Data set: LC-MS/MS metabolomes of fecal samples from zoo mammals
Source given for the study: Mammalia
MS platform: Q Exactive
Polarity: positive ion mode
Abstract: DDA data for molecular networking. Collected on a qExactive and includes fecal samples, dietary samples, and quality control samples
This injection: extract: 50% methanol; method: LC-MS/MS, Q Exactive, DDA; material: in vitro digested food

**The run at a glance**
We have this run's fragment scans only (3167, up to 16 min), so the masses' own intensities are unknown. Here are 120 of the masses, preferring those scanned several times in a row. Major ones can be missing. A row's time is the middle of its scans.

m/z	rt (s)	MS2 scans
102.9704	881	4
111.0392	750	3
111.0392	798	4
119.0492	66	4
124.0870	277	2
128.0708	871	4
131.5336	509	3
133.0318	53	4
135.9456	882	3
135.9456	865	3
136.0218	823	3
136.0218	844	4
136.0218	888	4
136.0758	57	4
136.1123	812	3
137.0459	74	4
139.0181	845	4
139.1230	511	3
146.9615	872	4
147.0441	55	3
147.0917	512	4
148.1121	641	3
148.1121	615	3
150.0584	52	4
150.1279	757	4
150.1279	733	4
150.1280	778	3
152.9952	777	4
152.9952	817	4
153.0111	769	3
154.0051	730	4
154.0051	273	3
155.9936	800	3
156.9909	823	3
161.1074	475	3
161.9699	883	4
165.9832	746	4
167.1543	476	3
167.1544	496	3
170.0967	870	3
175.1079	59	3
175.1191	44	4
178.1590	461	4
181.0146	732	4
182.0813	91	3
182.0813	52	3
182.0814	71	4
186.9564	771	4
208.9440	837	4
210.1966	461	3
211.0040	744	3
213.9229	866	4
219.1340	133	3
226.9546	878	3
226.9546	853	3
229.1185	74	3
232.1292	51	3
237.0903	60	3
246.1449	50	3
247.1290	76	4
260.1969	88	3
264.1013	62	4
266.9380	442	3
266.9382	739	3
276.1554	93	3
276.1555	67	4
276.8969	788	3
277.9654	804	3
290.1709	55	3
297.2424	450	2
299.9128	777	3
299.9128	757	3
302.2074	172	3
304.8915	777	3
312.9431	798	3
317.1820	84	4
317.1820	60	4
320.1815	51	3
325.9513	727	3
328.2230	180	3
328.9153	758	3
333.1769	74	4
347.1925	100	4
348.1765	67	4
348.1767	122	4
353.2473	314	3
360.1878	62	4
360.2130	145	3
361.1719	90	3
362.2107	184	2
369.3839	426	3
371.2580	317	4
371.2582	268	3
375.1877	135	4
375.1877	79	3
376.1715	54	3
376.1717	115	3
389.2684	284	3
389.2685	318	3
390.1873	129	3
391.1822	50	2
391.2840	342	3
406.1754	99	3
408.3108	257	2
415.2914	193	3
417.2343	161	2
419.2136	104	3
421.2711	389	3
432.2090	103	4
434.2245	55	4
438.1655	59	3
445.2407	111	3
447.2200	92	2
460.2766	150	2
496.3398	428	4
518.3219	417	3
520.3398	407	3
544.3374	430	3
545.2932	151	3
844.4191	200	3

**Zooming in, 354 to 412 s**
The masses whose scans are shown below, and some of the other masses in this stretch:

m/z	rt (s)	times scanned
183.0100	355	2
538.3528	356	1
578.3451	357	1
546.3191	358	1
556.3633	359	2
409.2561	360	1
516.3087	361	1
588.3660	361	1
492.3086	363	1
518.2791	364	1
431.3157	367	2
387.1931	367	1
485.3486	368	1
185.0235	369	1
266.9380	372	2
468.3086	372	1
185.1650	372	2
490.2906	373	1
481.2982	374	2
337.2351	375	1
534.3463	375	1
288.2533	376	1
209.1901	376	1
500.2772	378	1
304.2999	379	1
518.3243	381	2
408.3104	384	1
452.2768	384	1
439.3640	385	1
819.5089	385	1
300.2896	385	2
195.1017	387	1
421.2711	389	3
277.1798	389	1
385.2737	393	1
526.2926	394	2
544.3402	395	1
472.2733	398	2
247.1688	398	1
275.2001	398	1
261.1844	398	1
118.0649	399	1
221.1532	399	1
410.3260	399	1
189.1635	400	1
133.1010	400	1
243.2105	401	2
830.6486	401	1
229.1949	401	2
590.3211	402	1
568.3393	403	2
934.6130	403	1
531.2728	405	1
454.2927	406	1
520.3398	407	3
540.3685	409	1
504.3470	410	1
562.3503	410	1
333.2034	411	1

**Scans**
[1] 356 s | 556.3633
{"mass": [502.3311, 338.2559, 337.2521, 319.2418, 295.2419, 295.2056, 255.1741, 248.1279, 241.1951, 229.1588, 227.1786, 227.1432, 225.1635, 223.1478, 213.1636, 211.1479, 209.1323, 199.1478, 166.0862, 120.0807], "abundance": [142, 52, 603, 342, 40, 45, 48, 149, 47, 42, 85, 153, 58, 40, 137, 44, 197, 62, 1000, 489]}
Phe-CA, C33H49NO6, [M+H]+, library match (level 2). SMILES CC(CCC(=O)NC(Cc1ccccc1)C(=O)O)C1CCC2C3C(O)CC4CC(O)CCC4(C)C3CC(O)C12C.
Peaks:
120.0807 C8H10N+ phenylalanine immonium
166.0862 C9H12NO2+ from *NC(Cc1ccccc1)C(=O)O
199.1478 C15H19+
209.1323 C16H17+
211.1479 C16H19+
213.1636 C16H21+
223.1478 C17H19+
225.1635 C17H21+
227.1432 C16H19O+
227.1786 C17H23+
229.1588 C16H21O+
241.1951 C18H25+
248.1279 C14H18NO3+ from *C(C)CCC(=O)NC(Cc1ccccc1)C(=O)O
255.1741 C18H23O+
295.2056 C21H27O+
295.2419 C22H31+
319.2418 C24H31+
337.2521 C24H33O+
502.3311 C33H44NO3+

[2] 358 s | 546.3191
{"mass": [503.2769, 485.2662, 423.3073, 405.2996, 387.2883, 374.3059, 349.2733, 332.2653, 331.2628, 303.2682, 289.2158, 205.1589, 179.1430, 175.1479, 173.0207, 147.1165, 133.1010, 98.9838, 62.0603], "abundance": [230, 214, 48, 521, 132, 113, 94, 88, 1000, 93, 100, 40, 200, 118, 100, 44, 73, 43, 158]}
Ion C27H49NO8P+, likely [M+H]+ of C27H48NO8P; structure open. (p = 0.88).
Candidates for C27H48NO8P [M+H]+, with the chance of each:
CCCCCc1oc(C=CCCCCCCCCC(=O)OCC(O)COP(=O)(O)OCCN)c(C)c1C (in silico) 0.09
CCCCCc1oc(C=CCCCCCCCCC(=O)OC(CO)COP(=O)(O)OCCN)c(C)c1C (in silico) 0.03
not listed 0.88
Peaks:
62.0603 C2H8NO+
98.9838 H4O4P+
133.1010 C10H13+
147.1165 C11H15+
173.0207 C3H10O6P+
175.1479 C13H19+
179.1430 C12H19O+
205.1589 C14H21O+
289.2158 C19H29O2+
303.2682 C21H35O+
331.2628 C22H35O2+
349.2733 C22H37O3+
374.3059 C24H40NO2+
387.2883 C25H39O3+
405.2996 C25H41O4+
485.2662 C25H42O7P+
503.2769 C25H44O8P+

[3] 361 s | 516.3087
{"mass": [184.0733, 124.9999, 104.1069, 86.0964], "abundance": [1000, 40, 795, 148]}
Lipid: LPC 18:4 (C26H46NO7P, [M+H]+).
Peaks:
86.0964 C5H12N+
104.1069 C5H14NO+
124.9999 C2H6O4P+
184.0733 C5H15NO4P+

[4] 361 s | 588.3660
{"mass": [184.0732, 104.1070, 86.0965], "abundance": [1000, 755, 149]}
[M+H]+ of PC 22:3, C30H54NO8P. (p = 0.95).
Peaks:
86.0965 C5H12N+
104.1070 C5H14NO+
184.0732 C5H15NO4P+

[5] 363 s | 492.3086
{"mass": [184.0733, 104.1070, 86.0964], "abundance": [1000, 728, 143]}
Lipid: LPC 16:2 (C24H46NO7P, [M+H]+).
Peaks:
86.0964 C5H12N+
104.1070 C5H14NO+
184.0733 C5H15NO4P+

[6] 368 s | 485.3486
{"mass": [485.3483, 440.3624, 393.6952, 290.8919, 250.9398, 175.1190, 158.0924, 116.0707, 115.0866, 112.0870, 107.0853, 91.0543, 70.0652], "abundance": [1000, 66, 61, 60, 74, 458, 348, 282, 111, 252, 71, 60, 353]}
Ion C28H45N4O3+, likely [M+H]+ of C28H44N4O3; structure open. (p = 0.95).
Peaks:
70.0652 C4H8N+
91.0543 C7H7+
107.0853 C8H11+
112.0870 C5H10N3+
115.0866 C5H11N2O+
116.0707 C5H10NO2+
158.0924 C6H12N3O2+
175.1190 C6H15N4O2+
485.3483 precursor

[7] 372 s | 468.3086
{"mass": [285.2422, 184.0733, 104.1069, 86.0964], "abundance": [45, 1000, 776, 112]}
LPC 14:0, C22H46NO7P, [M+H]+; lysophosphatidylcholine by its class-specific fragments.
Peaks:
86.0964 C5H12N+
104.1069 C5H14NO+
184.0733 C5H15NO4P+
285.2422 C17H33O3+

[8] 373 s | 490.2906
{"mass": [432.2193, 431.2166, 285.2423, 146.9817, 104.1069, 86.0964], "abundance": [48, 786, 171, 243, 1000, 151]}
Comes out with scan 7, and together they fit one molecule, C22H46NO7P, as [M+H]+ there and [M+Na]+ here. C22H46NO7P, seen as [M+Na]+: LPC 14:0.
Peaks:
86.0964 C5H12N+
104.1069 C5H14NO+
146.9817 C2H5NaO4P+
285.2423 C17H33O3+
431.2166 C19H37NaO7P+

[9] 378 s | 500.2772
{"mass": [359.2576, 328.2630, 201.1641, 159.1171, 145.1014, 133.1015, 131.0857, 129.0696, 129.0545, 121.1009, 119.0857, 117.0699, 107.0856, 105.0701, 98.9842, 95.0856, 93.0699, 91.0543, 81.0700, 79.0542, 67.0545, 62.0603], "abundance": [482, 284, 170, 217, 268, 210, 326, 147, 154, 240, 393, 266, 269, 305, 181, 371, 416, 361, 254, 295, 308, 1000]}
lysophosphatidylethanolamine; LPE 20:5; C25H42NO7P; [M+H]+. Double-bond position and branching are not determined.
Peaks:
62.0603 C2H8NO+
67.0545 C5H7+
79.0542 C6H7+
81.0700 C6H9+
91.0543 C7H7+
93.0699 C7H9+
95.0856 C7H11+
98.9842 H4O4P+
105.0701 C8H9+
107.0856 C8H11+
117.0699 C9H9+
119.0857 C9H11+
121.1009 C9H13+
129.0545 C6H9O3+
129.0696 C10H9+
131.0857 C10H11+
133.1015 C10H13+
145.1014 C11H13+
159.1171 C12H15+
201.1641 C15H21+
328.2630 C22H34NO+
359.2576 C23H35O3+

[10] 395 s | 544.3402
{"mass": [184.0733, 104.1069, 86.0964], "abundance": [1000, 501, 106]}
Tentatively the lipid LPC 20:4 (C28H50NO7P, [M+H]+). (p = 0.62).
Peaks:
86.0964 C5H12N+
104.1069 C5H14NO+
184.0733 C5H15NO4P+

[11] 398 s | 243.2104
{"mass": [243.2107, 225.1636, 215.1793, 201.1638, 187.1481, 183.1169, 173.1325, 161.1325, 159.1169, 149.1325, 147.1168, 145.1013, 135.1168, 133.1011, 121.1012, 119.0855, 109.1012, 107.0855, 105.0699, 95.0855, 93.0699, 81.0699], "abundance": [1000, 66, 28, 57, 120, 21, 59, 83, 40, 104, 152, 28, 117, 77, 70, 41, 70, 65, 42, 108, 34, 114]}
The ion is C18H27+. (p = 1.00).
Peaks:
81.0699 C6H9+
93.0699 C7H9+
95.0855 C7H11+
105.0699 C8H9+
107.0855 C8H11+
109.1012 C8H13+
119.0855 C9H11+
121.1012 C9H13+
133.1011 C10H13+
135.1168 C10H15+
145.1013 C11H13+
147.1168 C11H15+
149.1325 C11H17+
159.1169 C12H15+
161.1325 C12H17+
173.1325 C13H17+
187.1481 C14H19+
201.1638 C15H21+
215.1793 C16H23+
243.2107 precursor

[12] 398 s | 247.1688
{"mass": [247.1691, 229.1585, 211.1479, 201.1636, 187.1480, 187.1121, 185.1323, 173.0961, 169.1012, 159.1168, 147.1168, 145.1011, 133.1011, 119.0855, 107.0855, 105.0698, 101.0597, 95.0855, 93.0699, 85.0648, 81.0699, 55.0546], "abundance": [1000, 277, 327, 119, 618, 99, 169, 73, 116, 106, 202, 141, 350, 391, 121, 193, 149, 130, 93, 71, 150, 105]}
The ion is C16H23O2+. (p = 1.00).
Peaks:
55.0546 C4H7+
81.0699 C6H9+
85.0648 C5H9O+
93.0699 C7H9+
95.0855 C7H11+
101.0597 C5H9O2+
105.0698 C8H9+
107.0855 C8H11+
119.0855 C9H11+
133.1011 C10H13+
145.1011 C11H13+
147.1168 C11H15+
159.1168 C12H15+
169.1012 C13H13+
173.0961 C12H13O+
185.1323 C14H17+
187.1121 C13H15O+
187.1480 C14H19+
201.1636 C15H21+
211.1479 C16H19+
229.1585 C16H21O+
247.1691 precursor

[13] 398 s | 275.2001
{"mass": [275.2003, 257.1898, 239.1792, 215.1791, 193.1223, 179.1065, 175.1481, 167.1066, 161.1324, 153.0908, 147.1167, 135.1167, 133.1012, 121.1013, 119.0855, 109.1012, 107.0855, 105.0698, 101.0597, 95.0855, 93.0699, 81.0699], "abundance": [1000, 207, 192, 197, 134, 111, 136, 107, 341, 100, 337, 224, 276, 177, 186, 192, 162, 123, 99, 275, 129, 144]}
The ion is C18H27O2+. (p = 1.00). Likely class: Fatty Acyls.
Peaks:
81.0699 C6H9+
93.0699 C7H9+
95.0855 C7H11+
101.0597 C5H9O2+
105.0698 C8H9+
107.0855 C8H11+
109.1012 C8H13+
119.0855 C9H11+
121.1013 C9H13+
133.1012 C10H13+
135.1167 C10H15+
147.1167 C11H15+
153.0908 C9H13O2+
161.1324 C12H17+
167.1066 C10H15O2+
175.1481 C13H19+
179.1065 C11H15O2+
193.1223 C12H17O2+
215.1791 C16H23+
239.1792 C18H23+
257.1898 C18H25O+
275.2003 precursor

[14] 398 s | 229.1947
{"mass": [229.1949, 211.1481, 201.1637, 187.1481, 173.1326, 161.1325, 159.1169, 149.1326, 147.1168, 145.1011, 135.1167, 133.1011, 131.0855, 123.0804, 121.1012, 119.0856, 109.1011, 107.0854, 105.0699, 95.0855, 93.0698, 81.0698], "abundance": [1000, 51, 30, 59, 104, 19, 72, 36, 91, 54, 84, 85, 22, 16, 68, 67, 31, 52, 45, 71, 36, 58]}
The ion is C17H25+. (p = 0.99).
Peaks:
81.0698 C6H9+
93.0698 C7H9+
95.0855 C7H11+
105.0699 C8H9+
107.0854 C8H11+
109.1011 C8H13+
119.0856 C9H11+
121.1012 C9H13+
131.0855 C10H11+
133.1011 C10H13+
135.1167 C10H15+
145.1011 C11H13+
147.1168 C11H15+
149.1326 C11H17+
159.1169 C12H15+
161.1325 C12H17+
173.1326 C13H17+
187.1481 C14H19+
201.1637 C15H21+
229.1949 precursor

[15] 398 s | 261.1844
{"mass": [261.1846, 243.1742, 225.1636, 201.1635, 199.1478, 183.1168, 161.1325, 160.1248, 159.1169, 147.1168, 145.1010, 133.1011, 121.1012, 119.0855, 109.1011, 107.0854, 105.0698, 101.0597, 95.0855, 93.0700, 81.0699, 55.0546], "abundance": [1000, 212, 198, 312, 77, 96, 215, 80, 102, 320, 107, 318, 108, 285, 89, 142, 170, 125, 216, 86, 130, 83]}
The ion is C17H25O2+. (p = 1.00).
Peaks:
55.0546 C4H7+
81.0699 C6H9+
93.0700 C7H9+
95.0855 C7H11+
101.0597 C5H9O2+
105.0698 C8H9+
107.0854 C8H11+
109.1011 C8H13+
119.0855 C9H11+
121.1012 C9H13+
133.1011 C10H13+
145.1010 C11H13+
147.1168 C11H15+
159.1169 C12H15+
160.1248 C12H16+•
161.1325 C12H17+
183.1168 C14H15+
199.1478 C15H19+
201.1635 C15H21+
225.1636 C17H21+
243.1742 C17H23O+
261.1846 precursor

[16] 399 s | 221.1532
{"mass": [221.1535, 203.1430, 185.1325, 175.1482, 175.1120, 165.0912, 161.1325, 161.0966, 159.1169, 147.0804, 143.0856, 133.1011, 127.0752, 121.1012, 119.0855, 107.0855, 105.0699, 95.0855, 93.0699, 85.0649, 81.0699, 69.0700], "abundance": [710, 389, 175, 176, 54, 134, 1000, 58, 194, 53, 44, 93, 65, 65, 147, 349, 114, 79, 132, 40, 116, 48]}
The ion is C14H21O2+. (p = 1.00).
Peaks:
69.0700 C5H9+
81.0699 C6H9+
85.0649 C5H9O+
93.0699 C7H9+
95.0855 C7H11+
105.0699 C8H9+
107.0855 C8H11+
119.0855 C9H11+
121.1012 C9H13+
127.0752 C7H11O2+
133.1011 C10H13+
143.0856 C11H11+
147.0804 C10H11O+
159.1169 C12H15+
161.0966 C11H13O+
161.1325 C12H17+
165.0912 C10H13O2+
175.1120 C12H15O+
175.1482 C13H19+
185.1325 C14H17+
203.1430 C14H19O+
221.1535 precursor

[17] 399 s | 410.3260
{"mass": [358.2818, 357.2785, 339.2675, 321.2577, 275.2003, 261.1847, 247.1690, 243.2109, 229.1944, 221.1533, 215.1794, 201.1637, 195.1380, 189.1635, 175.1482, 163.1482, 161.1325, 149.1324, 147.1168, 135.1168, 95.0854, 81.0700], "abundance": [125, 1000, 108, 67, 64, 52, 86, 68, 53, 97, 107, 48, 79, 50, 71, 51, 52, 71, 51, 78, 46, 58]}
ChenoDeoxyCholic acid, CC(CCC(=O)O)C1CCC2C3C(O)CC4CC(O)CCC4(C)C3CCC12C or a close isomer (C24H40O4, [M+NH4]+). (p = 0.92). Likely class: Steroids and steroid derivatives.
Peaks:
81.0700 C6H9+
95.0854 C7H11+
135.1168 C10H15+
147.1168 C11H15+
149.1324 C11H17+
161.1325 C12H17+
163.1482 C12H19+
175.1482 C13H19+
189.1635 C14H21+
195.1380 C12H19O2+
201.1637 C15H21+
215.1794 C16H23+
221.1533 C14H21O2+
321.2577 C24H33+
339.2675 C24H35O+
357.2785 C24H37O2+

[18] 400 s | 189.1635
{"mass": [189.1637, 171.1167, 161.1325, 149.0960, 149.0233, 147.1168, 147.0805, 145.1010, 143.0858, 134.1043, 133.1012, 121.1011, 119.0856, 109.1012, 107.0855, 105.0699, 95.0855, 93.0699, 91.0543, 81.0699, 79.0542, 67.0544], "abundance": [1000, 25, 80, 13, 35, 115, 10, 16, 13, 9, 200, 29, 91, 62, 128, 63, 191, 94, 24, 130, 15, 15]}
The ion is C14H21+. (p = 1.00).
Peaks:
67.0544 C5H7+
79.0542 C6H7+
81.0699 C6H9+
91.0543 C7H7+
93.0699 C7H9+
95.0855 C7H11+
105.0699 C8H9+
107.0855 C8H11+
109.1012 C8H13+
119.0856 C9H11+
121.1011 C9H13+
133.1012 C10H13+
145.1010 C11H13+
147.1168 C11H15+
161.1325 C12H17+
189.1637 precursor

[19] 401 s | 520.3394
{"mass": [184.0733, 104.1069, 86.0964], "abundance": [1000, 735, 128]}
Level 3: LPC 18:2 | C26H50NO7P | [M+H]+.
Peaks:
86.0964 C5H12N+
104.1069 C5H14NO+
184.0733 C5H15NO4P+

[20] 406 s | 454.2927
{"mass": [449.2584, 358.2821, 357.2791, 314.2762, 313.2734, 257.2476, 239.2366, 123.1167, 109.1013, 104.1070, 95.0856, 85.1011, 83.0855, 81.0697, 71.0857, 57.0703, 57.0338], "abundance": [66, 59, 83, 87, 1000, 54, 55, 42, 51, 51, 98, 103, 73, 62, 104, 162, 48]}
lysophosphatidylethanolamine; LPE 16:0; C21H44NO7P; [M+H]+.
Peaks:
57.0338 C3H5O+
57.0703 C4H9+
71.0857 C5H11+
81.0697 C6H9+
83.0855 C6H11+
85.1011 C6H13+
95.0856 C7H11+
109.1013 C8H13+
123.1167 C9H15+
239.2366 C16H31O+
257.2476 C16H33O2+
313.2734 C19H37O3+

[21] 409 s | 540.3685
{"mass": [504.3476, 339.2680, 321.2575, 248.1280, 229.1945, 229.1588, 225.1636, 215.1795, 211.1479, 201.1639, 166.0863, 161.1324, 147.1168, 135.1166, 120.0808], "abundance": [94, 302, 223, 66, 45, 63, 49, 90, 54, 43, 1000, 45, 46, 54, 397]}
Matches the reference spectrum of Phe-DCA. Formula C33H49NO5, ion [M+H]+, structure CC(CCC(=O)NC(Cc1ccccc1)C(=O)O)C1CCC2C3CCC4CC(O)CCC4(C)C3CC(O)C12C. Could also be Phe-HDCA (CC(CCC(=O)NC(Cc1ccccc1)C(=O)O)C1CCC2C3CC(O)C4CC(O)CCC4(C)C3CCC12C).
Peaks:
120.0808 C8H10N+
135.1166 C10H15+
147.1168 C11H15+
161.1324 C12H17+
166.0863 C9H12NO2+
201.1639 C15H21+
211.1479 C16H19+
215.1795 C16H23+
225.1636 C17H21+
229.1588 C16H21O+
229.1945 C17H25+
248.1280 C14H18NO3+
321.2575 C24H33+
339.2680 C24H35O+
504.3476 C33H46NO3+

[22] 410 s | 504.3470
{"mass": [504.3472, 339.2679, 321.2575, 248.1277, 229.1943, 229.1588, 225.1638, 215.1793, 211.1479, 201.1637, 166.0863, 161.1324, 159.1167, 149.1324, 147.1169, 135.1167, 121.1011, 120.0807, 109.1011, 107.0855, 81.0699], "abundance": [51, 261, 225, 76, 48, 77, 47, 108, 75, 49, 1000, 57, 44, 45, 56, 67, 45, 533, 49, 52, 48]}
Appears at about the same time as scan 21, and the two masses fit one molecule, C33H49NO5, as [M+H]+ there and [M+H-2H2O]+ here. Putatively Phe-DCA (C33H49NO5, [M+H-2H2O]+): CC12C(O)CC3C(CCC4CC(O)CCC43C)C1CCC2C(C)CCC(=O)NC(Cc1ccccc1)C(=O)O The spectrum does not separate it from Phenylalanine conjugated chenodeoxycholic acid (CC(CCC(=O)NC(Cc1ccccc1)C(=O)O)C1CCC2C3C(O)CC4CC(O)CCC4(C)C3CCC12C).
Peaks:
81.0699 C6H9+
107.0855 C8H11+
109.1011 C8H13+
120.0807 C8H10N+
121.1011 C9H13+
135.1167 C10H15+
147.1169 C11H15+
149.1324 C11H17+
159.1167 C12H15+
161.1324 C12H17+
166.0863 C9H12NO2+
201.1637 C15H21+
211.1479 C16H19+
215.1793 C16H23+
225.1638 C17H21+
229.1588 C16H21O+
229.1943 C17H25+
248.1277 C14H18NO3+
321.2575 C24H33+
339.2679 C24H35O+
504.3472 precursor

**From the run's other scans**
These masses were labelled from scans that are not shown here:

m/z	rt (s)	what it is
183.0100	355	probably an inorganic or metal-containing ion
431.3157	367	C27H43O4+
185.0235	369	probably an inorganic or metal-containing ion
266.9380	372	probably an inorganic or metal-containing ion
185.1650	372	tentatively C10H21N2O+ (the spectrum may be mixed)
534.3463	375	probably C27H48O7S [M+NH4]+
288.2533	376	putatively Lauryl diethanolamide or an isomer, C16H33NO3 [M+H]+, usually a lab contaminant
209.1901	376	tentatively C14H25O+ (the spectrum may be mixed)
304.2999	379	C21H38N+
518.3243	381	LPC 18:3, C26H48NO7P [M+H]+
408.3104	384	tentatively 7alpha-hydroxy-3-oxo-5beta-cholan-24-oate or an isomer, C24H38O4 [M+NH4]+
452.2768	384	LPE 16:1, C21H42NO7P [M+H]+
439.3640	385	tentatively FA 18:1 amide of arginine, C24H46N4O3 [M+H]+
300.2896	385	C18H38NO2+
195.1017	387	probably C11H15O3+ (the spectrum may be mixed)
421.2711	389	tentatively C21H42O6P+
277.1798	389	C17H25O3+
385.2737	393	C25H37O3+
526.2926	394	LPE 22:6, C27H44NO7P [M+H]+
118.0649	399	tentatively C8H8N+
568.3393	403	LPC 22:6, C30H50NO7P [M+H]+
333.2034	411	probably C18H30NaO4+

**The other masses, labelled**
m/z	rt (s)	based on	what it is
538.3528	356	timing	probably [M+H-H2O]+ of the molecule that gives 556.3633 (putatively Phe-CA)
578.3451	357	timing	probably [M+Na]+ of the molecule that gives 556.3633 (putatively Phe-CA)
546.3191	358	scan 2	probably C27H48NO8P [M+H]+
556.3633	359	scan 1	putatively Phe-CA, C33H49NO6 [M+H]+
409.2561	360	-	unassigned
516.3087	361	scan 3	LPC 18:4, C26H46NO7P [M+H]+
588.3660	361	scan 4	PC 22:3, C30H54NO8P [M+H]+
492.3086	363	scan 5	LPC 16:2, C24H46NO7P [M+H]+
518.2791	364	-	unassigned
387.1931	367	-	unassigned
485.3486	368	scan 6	probably C28H44N4O3 [M+H]+
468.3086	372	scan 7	LPC 14:0, C22H46NO7P [M+H]+
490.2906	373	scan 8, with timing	probably [M+Na]+ of the molecule that gives 468.3086 (LPC 14:0)
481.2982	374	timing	probably [M+H-2H2O]+ of the molecule that gives 534.3463 (C27H48O7S)
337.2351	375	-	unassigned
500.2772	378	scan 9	LPE 20:5, C25H42NO7P [M+H]+
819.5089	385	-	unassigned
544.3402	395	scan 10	tentatively LPC 20:4, C28H50NO7P [M+H]+
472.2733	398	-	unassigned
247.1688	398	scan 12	C16H23O2+
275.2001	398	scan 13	C18H27O2+
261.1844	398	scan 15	C17H25O2+
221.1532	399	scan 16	C14H21O2+
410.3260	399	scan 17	ChenoDeoxyCholic acid or an isomer, C24H40O4 [M+NH4]+
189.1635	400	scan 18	C14H21+
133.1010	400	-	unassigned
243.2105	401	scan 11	C18H27+
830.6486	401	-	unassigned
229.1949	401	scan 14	C17H25+
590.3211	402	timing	probably [M+Na]+ of the molecule that gives 568.3393 (LPC 22:6)
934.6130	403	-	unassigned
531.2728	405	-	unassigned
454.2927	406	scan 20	LPE 16:0, C21H44NO7P [M+H]+
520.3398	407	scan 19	LPC 18:2, C26H50NO7P [M+H]+
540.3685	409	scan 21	putatively Phe-DCA or an isomer, C33H49NO5 [M+H]+
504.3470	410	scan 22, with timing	probably [M+H-2H2O]+ of the molecule that gives 540.3685 (putatively Phe-DCA or an isomer)
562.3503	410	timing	probably [M+Na]+ of the molecule that gives 540.3685 (putatively Phe-DCA or an isomer)

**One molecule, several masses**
- At 359 s, 3 masses probably come from one molecule, putatively Phe-CA (C33H49NO6): 556.3633 [M+H]+, 578.3451 [M+Na]+ and 538.3528 [M+H-H2O]+.
- At 372 s, 2 masses probably come from one molecule, LPC 14:0 (C22H46NO7P): 468.3086 [M+H]+ and 490.2906 [M+Na]+.
- At 375 s, 2 masses probably come from one molecule, C27H48O7S: 534.3463 [M+NH4]+ and 481.2982 [M+H-2H2O]+.
- At 403 s, 2 masses probably come from one molecule, LPC 22:6 (C30H50NO7P): 568.3393 [M+H]+ and 590.3211 [M+Na]+.
- At 409 s, 3 masses probably come from one molecule, putatively Phe-DCA or an isomer (C33H49NO5): 540.3685 [M+H]+, 562.3503 [M+Na]+ and 504.3470 [M+H-2H2O]+.